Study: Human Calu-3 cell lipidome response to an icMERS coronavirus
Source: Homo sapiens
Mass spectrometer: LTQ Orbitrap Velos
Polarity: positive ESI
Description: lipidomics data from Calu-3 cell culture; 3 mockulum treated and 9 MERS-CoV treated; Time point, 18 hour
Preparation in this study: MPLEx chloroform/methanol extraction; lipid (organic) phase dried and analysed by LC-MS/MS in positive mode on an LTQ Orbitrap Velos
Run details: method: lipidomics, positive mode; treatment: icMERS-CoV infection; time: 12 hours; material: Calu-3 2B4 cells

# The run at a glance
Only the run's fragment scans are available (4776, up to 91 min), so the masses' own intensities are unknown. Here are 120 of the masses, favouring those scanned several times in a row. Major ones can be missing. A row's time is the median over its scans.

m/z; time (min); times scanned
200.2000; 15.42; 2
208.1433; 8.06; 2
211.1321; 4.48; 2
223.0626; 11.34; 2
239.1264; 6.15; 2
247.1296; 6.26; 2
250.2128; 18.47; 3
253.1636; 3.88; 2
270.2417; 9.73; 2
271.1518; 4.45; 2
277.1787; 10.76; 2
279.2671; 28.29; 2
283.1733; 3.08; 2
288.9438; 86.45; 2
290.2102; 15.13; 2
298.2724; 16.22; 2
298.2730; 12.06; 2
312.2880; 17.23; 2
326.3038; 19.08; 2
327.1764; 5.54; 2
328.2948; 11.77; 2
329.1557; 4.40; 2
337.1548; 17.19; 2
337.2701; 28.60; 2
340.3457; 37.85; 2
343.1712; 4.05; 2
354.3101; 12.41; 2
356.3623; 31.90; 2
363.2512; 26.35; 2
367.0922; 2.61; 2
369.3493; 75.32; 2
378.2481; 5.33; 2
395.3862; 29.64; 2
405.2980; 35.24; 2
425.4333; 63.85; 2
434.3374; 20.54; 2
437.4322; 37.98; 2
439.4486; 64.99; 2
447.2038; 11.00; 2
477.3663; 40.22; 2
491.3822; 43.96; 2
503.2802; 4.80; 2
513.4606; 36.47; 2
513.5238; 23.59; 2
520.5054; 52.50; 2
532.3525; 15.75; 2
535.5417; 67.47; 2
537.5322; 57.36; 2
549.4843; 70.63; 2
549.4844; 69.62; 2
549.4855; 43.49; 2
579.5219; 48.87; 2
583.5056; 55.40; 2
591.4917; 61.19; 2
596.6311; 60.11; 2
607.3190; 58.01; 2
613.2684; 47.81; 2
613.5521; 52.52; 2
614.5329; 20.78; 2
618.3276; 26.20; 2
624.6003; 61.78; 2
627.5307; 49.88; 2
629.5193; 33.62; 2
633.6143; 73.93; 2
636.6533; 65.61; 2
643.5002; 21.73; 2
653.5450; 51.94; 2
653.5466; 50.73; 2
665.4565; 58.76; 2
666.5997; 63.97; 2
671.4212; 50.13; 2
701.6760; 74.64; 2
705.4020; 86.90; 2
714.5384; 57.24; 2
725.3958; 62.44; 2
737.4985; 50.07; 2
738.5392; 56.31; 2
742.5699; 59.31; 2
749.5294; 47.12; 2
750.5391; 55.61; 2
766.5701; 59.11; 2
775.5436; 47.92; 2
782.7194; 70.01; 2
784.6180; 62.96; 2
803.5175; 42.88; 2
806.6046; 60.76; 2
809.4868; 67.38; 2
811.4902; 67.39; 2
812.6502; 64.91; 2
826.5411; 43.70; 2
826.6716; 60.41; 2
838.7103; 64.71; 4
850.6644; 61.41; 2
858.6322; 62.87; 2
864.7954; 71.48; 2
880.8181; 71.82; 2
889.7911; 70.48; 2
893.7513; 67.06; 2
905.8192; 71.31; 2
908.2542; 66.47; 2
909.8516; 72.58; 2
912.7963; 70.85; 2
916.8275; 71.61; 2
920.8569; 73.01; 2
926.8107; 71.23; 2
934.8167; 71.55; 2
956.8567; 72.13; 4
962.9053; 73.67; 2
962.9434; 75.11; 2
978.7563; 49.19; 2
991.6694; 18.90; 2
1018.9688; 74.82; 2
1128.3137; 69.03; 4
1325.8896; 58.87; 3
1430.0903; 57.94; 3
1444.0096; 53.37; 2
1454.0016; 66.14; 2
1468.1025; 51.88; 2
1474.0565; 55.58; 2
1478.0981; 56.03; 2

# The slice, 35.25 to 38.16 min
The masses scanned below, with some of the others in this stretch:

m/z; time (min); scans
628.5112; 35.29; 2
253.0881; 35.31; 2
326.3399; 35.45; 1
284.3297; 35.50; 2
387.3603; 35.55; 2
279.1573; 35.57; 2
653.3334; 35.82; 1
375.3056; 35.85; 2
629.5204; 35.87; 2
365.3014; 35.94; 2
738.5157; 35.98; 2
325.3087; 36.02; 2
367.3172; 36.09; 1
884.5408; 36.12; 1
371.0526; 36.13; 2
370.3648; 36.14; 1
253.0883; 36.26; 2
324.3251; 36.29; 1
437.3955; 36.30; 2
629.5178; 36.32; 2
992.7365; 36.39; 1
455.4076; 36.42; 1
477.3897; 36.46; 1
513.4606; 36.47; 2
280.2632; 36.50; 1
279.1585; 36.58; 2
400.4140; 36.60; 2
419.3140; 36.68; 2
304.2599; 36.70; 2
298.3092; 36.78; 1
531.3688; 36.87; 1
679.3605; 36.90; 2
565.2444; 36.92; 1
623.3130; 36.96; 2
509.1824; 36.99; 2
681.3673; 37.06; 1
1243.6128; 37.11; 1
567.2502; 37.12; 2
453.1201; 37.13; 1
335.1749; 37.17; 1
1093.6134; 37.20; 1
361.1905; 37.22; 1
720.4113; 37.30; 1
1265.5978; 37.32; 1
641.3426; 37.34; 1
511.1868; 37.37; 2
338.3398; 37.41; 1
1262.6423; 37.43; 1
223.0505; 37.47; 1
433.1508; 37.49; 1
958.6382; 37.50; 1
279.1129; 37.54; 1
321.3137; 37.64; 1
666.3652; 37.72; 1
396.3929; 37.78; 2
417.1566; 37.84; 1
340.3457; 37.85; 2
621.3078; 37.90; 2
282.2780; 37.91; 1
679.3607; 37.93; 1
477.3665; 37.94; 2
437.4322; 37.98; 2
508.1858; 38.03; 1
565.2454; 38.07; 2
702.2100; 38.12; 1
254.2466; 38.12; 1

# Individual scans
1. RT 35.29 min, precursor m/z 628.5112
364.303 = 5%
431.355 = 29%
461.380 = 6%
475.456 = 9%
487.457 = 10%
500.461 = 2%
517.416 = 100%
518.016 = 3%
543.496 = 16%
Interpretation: Reads as inorganic or metal-containing ion. A better scan would help confirm this. (p = 0.78)

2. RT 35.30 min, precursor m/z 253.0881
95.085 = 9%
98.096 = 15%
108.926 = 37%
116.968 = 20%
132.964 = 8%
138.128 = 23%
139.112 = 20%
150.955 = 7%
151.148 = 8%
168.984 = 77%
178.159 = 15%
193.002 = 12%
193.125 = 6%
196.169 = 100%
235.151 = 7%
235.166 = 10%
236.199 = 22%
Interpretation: By mass alone: 139.112 C9H15O+, 95.085 C7H11+. Formula: undetermined. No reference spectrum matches.

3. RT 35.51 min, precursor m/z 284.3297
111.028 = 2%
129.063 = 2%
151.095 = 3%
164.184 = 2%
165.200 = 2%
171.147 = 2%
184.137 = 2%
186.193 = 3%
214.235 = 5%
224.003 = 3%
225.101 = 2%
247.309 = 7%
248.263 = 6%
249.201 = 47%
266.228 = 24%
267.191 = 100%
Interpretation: Tentative composition C19H42N+. Much of the strong signal is not assigned to this ion.

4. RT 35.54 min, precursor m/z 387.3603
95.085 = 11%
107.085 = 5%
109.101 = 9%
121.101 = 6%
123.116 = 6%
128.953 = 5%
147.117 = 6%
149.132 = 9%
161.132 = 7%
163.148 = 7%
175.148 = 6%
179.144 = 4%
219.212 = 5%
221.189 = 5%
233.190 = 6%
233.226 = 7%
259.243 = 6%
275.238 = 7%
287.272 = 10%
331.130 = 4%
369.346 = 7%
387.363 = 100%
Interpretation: Likely formula C27H46O ([M+H]+, ion C27H47O+). (p = 0.84). Likely class: Steroids and steroid derivatives.
Possible structures for C27H46O [M+H]+ (probability): CC(C)CCCC(C)C1CCC2C3CCC4CC(O)CCC4(C)C3=CCC12C 0.11 | something else 0.89
Fragment ions: 95.085 C7H11+ | 107.085 C8H11+ | 109.101 C8H13+ | 121.101 C9H13+ | 123.116 C9H15+ | 147.117 C11H15+ | 149.132 C11H17+ | 161.132 C12H17+ | 163.148 C12H19+ | 175.148 C13H19+ | 221.189 C15H25O+ | 233.190 C16H25O+ | 233.226 C17H29+ | 259.243 C19H31+ | 275.238 C19H31O+ | 287.272 C21H35+ | 387.363 C27H47O+ (precursor)

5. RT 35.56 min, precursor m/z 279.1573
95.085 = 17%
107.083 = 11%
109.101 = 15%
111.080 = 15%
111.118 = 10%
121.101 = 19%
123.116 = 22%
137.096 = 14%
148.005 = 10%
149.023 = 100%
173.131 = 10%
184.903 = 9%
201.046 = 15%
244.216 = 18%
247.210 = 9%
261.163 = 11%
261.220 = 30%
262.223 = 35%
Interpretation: Likely formula C16H22O4 ([M+H]+, ion C16H23O4+). (p = 0.86).
Possible structures for C16H22O4 [M+H]+ (probability): Dibutyl phthalate, CCCCOC(=O)c1ccccc1C(=O)OCCCC 0.09 | Octyl hydrogen phthalate, CCCCCCCCOC(=O)c1ccccc1C(=O)O 0.04 | Diisobutyl phthalate, CC(C)COC(=O)c1ccccc1C(=O)OCC(C)C 0.04 | something else 0.83
Fragment ions: 95.085 C7H11+ | 109.101 C8H13+ | 111.080 C7H11O+ | 121.101 C9H13+ | 123.116 C9H15+ | 137.096 C9H13O+ | 149.023 C8H5O3+ | 173.131 C13H17+

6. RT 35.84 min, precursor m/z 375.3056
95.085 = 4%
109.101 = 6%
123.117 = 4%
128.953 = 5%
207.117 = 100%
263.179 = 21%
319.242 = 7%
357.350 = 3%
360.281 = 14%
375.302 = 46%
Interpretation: Tentative composition C28H39+. (p = 0.75).
Fragment ions: 95.085 C7H11+ | 109.101 C8H13+ | 207.117 C16H15+ | 263.179 C20H23+ | 319.242 C24H31+ | 360.281 C27H36+• | 375.302 C28H39+ (precursor)

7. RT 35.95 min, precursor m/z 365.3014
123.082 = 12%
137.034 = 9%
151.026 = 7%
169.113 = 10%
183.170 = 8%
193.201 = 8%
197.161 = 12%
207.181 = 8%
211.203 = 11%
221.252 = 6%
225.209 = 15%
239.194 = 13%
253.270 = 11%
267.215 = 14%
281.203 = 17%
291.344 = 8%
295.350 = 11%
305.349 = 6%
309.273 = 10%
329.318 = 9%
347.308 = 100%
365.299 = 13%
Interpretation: Tentative composition C21H42NaO3+. Another ion of the same compound would help confirm this. Much of the strong signal is not assigned to this ion.

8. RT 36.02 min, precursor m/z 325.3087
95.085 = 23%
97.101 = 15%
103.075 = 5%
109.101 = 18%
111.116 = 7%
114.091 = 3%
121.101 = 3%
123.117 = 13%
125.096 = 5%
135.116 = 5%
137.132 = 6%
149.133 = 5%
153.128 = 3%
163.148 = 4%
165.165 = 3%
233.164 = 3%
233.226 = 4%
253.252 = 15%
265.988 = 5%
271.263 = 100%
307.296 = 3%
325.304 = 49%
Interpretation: Composition C21H41O2+; not identified further. (p = 0.94).
Possible structures (probability): cyclobutyl heptadecanoate, CCCCCCCCCCCCCCCCC(=O)OC1CCC1 as [M+H]+ 0.18 | CCCCCCCCCCCCCCCCC(=O)OC(C)C(C)O as [M+H-H2O]+ 0.03 | something else 0.79
Fragment ions: 95.085 C7H11+ | 97.101 C7H13+ | 103.075 C5H11O2+ | 109.101 C8H13+ | 111.116 C8H15+ | 123.117 C9H15+ | 125.096 C8H13O+ | 135.116 C10H15+ | 137.132 C10H17+ | 149.133 C11H17+ | 253.252 C17H33O+ | 271.263 C17H35O2+

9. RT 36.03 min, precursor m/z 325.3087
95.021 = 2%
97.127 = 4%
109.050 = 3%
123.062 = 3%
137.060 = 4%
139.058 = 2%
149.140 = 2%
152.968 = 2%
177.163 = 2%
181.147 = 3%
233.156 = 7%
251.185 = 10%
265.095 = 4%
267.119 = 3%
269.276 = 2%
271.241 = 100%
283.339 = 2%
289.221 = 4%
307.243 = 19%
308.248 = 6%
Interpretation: Composition C21H41O2+; not identified further. A better scan would help confirm this. Much of the strong signal is not assigned to this ion.

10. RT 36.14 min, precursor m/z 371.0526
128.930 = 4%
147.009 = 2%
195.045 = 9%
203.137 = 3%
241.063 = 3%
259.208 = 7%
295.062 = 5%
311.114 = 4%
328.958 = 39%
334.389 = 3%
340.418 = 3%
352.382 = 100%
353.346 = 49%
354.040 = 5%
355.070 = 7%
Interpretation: Reads as metal adduct ion. A better scan would help confirm this. (p = 0.76)

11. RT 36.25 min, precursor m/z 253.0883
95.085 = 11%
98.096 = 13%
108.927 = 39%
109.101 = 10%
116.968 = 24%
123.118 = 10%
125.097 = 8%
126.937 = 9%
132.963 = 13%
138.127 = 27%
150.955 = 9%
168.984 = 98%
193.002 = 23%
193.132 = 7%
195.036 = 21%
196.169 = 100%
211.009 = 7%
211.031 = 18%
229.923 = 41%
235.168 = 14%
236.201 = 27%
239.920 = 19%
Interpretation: By mass alone: 109.101 C8H13+, 95.085 C7H11+. Formula: undetermined. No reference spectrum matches.

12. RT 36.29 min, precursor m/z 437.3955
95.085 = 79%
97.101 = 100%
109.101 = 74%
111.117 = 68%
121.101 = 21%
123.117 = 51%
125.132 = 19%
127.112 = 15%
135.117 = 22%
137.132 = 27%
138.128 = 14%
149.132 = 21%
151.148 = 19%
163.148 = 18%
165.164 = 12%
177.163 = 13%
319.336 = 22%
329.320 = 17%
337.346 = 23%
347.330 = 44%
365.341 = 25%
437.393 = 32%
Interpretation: Tentative composition C28H53O3+. (p = 0.72).
Fragment ions: 95.085 C7H11+ | 97.101 C7H13+ | 109.101 C8H13+ | 111.117 C8H15+ | 121.101 C9H13+ | 123.117 C9H15+ | 125.132 C9H17+ | 127.112 C8H15O+ | 135.117 C10H15+ | 137.132 C10H17+ | 149.132 C11H17+ | 151.148 C11H19+ | 163.148 C12H19+ | 165.164 C12H21+ | 177.163 C13H21+ | 319.336 C23H43+ | 337.346 C23H45O+ | 347.330 C24H43O+ | 365.341 C24H45O2+

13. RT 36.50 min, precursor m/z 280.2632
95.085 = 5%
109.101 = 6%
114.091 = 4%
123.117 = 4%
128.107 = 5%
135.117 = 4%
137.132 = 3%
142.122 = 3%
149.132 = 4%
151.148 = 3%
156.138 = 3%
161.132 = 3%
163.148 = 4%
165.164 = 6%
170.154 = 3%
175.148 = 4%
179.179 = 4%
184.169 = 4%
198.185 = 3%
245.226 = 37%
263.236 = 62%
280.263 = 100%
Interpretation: Tentative composition C18H34NO+. (p = 0.84).
Fragment ions: 95.085 C7H11+ | 109.101 C8H13+ | 114.091 C6H12NO+ | 123.117 C9H15+ | 128.107 C7H14NO+ | 135.117 C10H15+ | 137.132 C10H17+ | 142.122 C8H16NO+ | 149.132 C11H17+ | 151.148 C11H19+ | 156.138 C9H18NO+ | 163.148 C12H19+ | 165.164 C12H21+ | 170.154 C10H20NO+ | 179.179 C13H23+ | 184.169 C11H22NO+ | 198.185 C12H24NO+ | 245.226 C18H29+ | 263.236 C18H31O+ | 280.263 C18H34NO+ (precursor)

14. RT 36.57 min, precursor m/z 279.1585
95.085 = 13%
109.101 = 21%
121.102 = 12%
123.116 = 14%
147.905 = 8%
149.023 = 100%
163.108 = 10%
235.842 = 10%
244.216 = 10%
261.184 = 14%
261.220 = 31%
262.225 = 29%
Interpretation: [M+H]+ of C16H22O4; a weak lead is Dibutyl phthalate, CCCCOC(=O)c1ccccc1C(=O)OCCCC or something close to it. (p = 0.52). Likely class: Benzene and substituted derivatives. A better scan would help confirm this.
Fragment ions: 95.085 C7H11+ | 109.101 C8H13+ | 121.102 C9H13+ | 123.116 C9H15+ | 149.023 C8H5O3+

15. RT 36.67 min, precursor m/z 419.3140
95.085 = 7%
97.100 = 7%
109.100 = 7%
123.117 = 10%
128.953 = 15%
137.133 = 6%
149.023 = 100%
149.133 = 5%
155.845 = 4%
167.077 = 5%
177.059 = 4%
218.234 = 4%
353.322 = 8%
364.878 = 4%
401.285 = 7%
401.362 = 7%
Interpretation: Composition C26H43O4+; not identified further. A better scan would help confirm this. (p = 0.92).
Possible structures for C26H42O4 [M+H]+ (probability): Diisononyl phthalate, CC(C)CCCCCCOC(=O)c1ccccc1C(=O)OCCCCCCC(C)C 0.07 | Octyl decyl phthalate, CCCCCCCCCCOC(=O)c1ccccc1C(=O)OCCCCCCCC 0.05 | Dinonyl phthalate, CCCCCCCCCOC(=O)c1ccccc1C(=O)OCCCCCCCCC 0.04 | 1-O-heptyl 2-O-(9-methyldecyl) benzene-1,2-dicarboxylate, CCCCCCCOC(=O)c1ccccc1C(=O)OCCCCCCCCC(C)C 0.03 | bis(2-ethylheptyl) benzene-1,2-dicarboxylate, CCCCCC(CC)COC(=O)c1ccccc1C(=O)OCC(CC)CCCCC 0.03 | something else 0.78
Fragment ions: 95.085 C7H11+ | 109.100 C8H13+ | 123.117 C9H15+ | 137.133 C10H17+ | 149.023 C8H5O3+ | 149.133 C11H17+

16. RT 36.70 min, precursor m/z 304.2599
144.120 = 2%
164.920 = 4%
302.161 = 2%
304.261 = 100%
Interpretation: Tentative composition C18H35NNaO+. Another ion of the same compound would help confirm this.

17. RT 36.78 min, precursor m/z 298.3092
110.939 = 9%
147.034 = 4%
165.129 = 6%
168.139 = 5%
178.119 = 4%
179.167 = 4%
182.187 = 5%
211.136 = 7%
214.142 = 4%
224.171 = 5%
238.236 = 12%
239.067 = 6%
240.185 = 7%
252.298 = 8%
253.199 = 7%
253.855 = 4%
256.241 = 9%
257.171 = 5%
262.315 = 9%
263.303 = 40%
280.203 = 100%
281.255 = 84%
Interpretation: Tentative composition C19H40NO+. Much of the strong signal is not assigned to this ion.

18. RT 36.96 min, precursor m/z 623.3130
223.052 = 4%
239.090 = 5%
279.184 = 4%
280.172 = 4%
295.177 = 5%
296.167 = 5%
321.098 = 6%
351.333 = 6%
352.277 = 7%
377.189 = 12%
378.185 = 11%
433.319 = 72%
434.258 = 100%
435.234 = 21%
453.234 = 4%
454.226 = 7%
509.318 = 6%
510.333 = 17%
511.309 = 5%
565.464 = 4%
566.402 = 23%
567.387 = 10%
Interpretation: Tentative composition C33H51O7P2+. What was isolated is the M+2 isotope of that ion.

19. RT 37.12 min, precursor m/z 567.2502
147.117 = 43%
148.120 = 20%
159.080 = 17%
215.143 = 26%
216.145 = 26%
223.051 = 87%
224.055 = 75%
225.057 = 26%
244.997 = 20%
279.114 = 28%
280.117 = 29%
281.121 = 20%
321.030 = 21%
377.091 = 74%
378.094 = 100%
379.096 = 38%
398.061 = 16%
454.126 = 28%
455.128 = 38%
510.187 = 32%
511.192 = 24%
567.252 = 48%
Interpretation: Precursor loses C4H8 to 511.192. By mass alone: 147.117 C11H15+. Formula: undetermined. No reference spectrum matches.

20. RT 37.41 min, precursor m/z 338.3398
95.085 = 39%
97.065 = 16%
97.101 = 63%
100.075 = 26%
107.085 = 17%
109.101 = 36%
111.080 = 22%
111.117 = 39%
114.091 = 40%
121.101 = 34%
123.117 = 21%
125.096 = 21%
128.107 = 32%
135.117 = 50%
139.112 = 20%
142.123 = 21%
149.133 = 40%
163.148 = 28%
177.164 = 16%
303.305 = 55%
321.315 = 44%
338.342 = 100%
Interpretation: Lipid FA 22:1 amide (C22H43NO, [M+H]+); chains and positions are not fixed. (p = 0.98).
Fragment ions: 95.085 C7H11+ | 97.065 C6H9O+ | 97.101 C7H13+ | 100.075 C5H10NO+ | 107.085 C8H11+ | 109.101 C8H13+ | 111.080 C7H11O+ | 111.117 C8H15+ | 114.091 C6H12NO+ | 121.101 C9H13+ | 123.117 C9H15+ | 125.096 C8H13O+ | 128.107 C7H14NO+ | 135.117 C10H15+ | 139.112 C9H15O+ | 142.123 C8H16NO+ | 149.133 C11H17+ | 163.148 C12H19+ | 177.164 C13H21+ | 303.305 C22H39+ | 321.315 C22H41O+ | 338.342 C22H44NO+ (precursor)

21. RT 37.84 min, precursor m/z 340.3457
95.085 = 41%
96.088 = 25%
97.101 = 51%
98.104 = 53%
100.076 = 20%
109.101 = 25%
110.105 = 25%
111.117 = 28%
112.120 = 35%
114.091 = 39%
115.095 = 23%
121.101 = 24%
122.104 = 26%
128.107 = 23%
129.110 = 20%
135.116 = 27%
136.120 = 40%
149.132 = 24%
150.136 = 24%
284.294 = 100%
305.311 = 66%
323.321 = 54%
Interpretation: Precursor loses NH3 to 323.321, H2O + NH3 to 305.311. By mass alone: 135.116 C10H15+, 128.107 C7H14NO+, 121.101 C9H13+, 114.091 C6H12NO+, 111.117 C8H15+, 109.101 C8H13+, 100.076 C5H10NO+, 97.101 C7H13+, 95.085 C7H11+. Formula: undetermined. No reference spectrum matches.

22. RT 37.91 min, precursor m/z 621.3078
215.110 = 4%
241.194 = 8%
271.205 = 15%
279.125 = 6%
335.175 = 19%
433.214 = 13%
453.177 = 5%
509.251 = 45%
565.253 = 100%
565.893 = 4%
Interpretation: Composition C33H51O7P2+; not identified further. A better scan would help confirm this.

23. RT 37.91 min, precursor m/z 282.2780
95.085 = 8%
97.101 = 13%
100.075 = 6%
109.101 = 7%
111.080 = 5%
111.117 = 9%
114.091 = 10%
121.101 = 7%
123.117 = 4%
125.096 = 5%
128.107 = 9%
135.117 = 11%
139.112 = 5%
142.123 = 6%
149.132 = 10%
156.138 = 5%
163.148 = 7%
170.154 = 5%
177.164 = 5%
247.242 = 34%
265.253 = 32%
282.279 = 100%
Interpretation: FA 18:1 amide, C18H35NO, [M+H]+ (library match). Class: fatty acid amide.
Fragment ions: 95.085 C7H11+ | 97.101 C7H13+ | 100.075 C5H10NO+ | 109.101 C8H13+ | 111.080 C7H11O+ | 111.117 C8H15+ | 114.091 C6H12NO+ | 121.101 C9H13+ | 123.117 C9H15+ | 125.096 C8H13O+ | 128.107 C7H14NO+ | 135.117 C10H15+ | 139.112 C9H15O+ | 142.123 C8H16NO+ | 149.132 C11H17+ | 156.138 C9H18NO+ | 170.154 C10H20NO+ | 247.242 C18H31+ | 265.253 C18H33O+ | 282.279 C18H36NO+ (precursor)

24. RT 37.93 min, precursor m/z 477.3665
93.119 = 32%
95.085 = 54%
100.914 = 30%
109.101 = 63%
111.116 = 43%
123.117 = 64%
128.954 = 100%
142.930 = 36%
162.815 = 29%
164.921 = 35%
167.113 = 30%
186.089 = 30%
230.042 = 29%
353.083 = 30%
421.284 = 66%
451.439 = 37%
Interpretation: Tentative composition C28H49N2O4+. A better scan would help confirm this.

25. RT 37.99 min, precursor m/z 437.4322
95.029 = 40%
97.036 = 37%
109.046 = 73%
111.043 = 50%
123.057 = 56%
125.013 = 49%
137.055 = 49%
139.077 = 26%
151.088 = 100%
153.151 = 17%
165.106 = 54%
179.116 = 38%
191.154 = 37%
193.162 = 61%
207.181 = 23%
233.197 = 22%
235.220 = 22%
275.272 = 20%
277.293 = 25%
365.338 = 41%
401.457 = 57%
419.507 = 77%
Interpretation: Composition C29H57O2+; not identified further. A better scan would help confirm this. Much of the strong signal is not assigned to this ion.

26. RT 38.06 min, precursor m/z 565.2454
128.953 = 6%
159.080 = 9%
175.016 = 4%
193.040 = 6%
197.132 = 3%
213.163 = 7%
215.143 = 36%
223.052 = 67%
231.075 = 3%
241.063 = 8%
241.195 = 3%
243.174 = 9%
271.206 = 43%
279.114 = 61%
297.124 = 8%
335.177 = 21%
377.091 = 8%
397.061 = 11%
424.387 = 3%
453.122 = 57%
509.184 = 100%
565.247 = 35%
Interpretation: Tentative composition C29H43O7P2+. (p = 0.58).
Fragment ions: 159.080 C11H11O+ | 213.163 C16H21+ | 215.143 C15H19O+ | 223.052 C11H12O3P+ | 241.063 C11H14O4P+ | 243.174 C17H23O+ | 271.206 C19H27O+ | 279.114 C15H20O3P+ | 297.124 C15H22O4P+ | 335.177 C19H28O3P+ | 377.091 C15H23O7P2+ | 397.061 C17H19O7P2+ | 453.122 C21H27O7P2+ | 509.184 C25H35O7P2+ | 565.247 C29H43O7P2+ (precursor)

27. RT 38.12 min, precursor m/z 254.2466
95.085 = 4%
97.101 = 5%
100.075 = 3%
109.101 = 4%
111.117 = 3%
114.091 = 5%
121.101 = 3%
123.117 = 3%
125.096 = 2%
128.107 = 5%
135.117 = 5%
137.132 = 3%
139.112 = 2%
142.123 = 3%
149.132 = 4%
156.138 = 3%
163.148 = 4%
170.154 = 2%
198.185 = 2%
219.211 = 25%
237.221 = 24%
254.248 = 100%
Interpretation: Likely formula C16H31NO ([M+H]+, ion C16H32NO+). (p = 0.91). Likely class: Fatty Acyls.
Fragment ions: 95.085 C7H11+ | 97.101 C7H13+ | 100.075 C5H10NO+ | 109.101 C8H13+ | 111.117 C8H15+ | 114.091 C6H12NO+ | 121.101 C9H13+ | 123.117 C9H15+ | 125.096 C8H13O+ | 128.107 C7H14NO+ | 135.117 C10H15+ | 137.132 C10H17+ | 139.112 C9H15O+ | 142.123 C8H16NO+ | 156.138 C9H18NO+ | 170.154 C10H20NO+ | 198.185 C12H24NO+ | 219.211 C16H27+ | 237.221 C16H29O+ | 254.248 C16H32NO+ (precursor)

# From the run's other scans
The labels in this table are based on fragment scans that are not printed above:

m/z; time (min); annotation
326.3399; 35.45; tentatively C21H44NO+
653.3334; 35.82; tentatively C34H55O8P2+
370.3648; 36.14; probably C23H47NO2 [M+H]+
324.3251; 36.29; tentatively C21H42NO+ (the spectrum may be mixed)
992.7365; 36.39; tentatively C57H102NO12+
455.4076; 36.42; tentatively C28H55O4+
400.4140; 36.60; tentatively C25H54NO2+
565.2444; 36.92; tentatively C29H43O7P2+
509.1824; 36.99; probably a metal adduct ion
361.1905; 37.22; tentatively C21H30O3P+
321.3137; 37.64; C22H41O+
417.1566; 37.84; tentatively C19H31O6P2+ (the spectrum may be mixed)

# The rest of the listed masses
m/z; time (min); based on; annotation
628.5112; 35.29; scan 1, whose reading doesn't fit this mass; unknown
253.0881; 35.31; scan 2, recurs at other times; unknown (perhaps background, or a peak's tail)
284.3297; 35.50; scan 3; tentatively C19H42N+ (the spectrum may be mixed)
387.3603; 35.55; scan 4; probably C27H46O [M+H]+
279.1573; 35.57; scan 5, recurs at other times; probably C16H22O4 [M+H]+ (perhaps background, or a peak's tail)
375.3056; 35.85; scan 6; tentatively C28H39+
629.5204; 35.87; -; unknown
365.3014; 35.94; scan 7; tentatively C21H42NaO3+ (the spectrum may be mixed)
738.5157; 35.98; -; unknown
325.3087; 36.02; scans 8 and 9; C21H41O2+
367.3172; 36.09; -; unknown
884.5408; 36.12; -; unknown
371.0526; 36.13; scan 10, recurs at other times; probably a metal adduct ion (perhaps background, or a peak's tail)
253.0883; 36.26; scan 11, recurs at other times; unknown (perhaps background, or a peak's tail)
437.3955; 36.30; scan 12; tentatively C28H53O3+
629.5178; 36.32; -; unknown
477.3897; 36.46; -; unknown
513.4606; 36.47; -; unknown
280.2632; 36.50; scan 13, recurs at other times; tentatively C18H34NO+ (perhaps background, or a peak's tail)
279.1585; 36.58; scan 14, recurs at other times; tentatively Dibutyl phthalate or an isomer, C16H22O4 [M+H]+, usually a lab contaminant (perhaps background, or a peak's tail)
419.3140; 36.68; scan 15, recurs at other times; probably C26H43O4+ (perhaps background, or a peak's tail)
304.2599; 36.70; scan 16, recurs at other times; tentatively C18H35NNaO+ (perhaps background, or a peak's tail)
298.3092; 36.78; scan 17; tentatively C19H40NO+ (the spectrum may be mixed)
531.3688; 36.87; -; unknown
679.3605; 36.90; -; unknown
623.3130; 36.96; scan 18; perhaps an isotope peak of C33H51O7P2+
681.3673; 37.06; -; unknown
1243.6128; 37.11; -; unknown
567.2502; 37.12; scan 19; unknown
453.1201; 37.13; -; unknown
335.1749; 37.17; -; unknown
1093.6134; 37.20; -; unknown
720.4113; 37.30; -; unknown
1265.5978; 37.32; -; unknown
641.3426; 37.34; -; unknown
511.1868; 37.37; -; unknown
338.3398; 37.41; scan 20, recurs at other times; FA 22:1 amide, C22H43NO [M+H]+, usually a lab contaminant (perhaps background, or a peak's tail)
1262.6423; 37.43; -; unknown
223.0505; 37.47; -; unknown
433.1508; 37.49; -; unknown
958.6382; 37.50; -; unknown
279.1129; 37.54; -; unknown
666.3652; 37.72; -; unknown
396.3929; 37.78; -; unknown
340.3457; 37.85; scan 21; unknown
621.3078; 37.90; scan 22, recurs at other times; probably C33H51O7P2+ (perhaps background, or a peak's tail)
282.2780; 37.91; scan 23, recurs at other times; putatively FA 18:1 amide, C18H35NO [M+H]+, usually a lab contaminant (perhaps background, or a peak's tail)
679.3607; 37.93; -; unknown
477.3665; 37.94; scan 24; tentatively C28H49N2O4+
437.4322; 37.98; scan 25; probably C29H57O2+ (the spectrum may be mixed)
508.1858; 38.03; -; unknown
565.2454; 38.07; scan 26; tentatively C29H43O7P2+
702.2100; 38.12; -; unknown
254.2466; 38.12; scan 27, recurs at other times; probably C16H31NO [M+H]+ (perhaps background, or a peak's tail)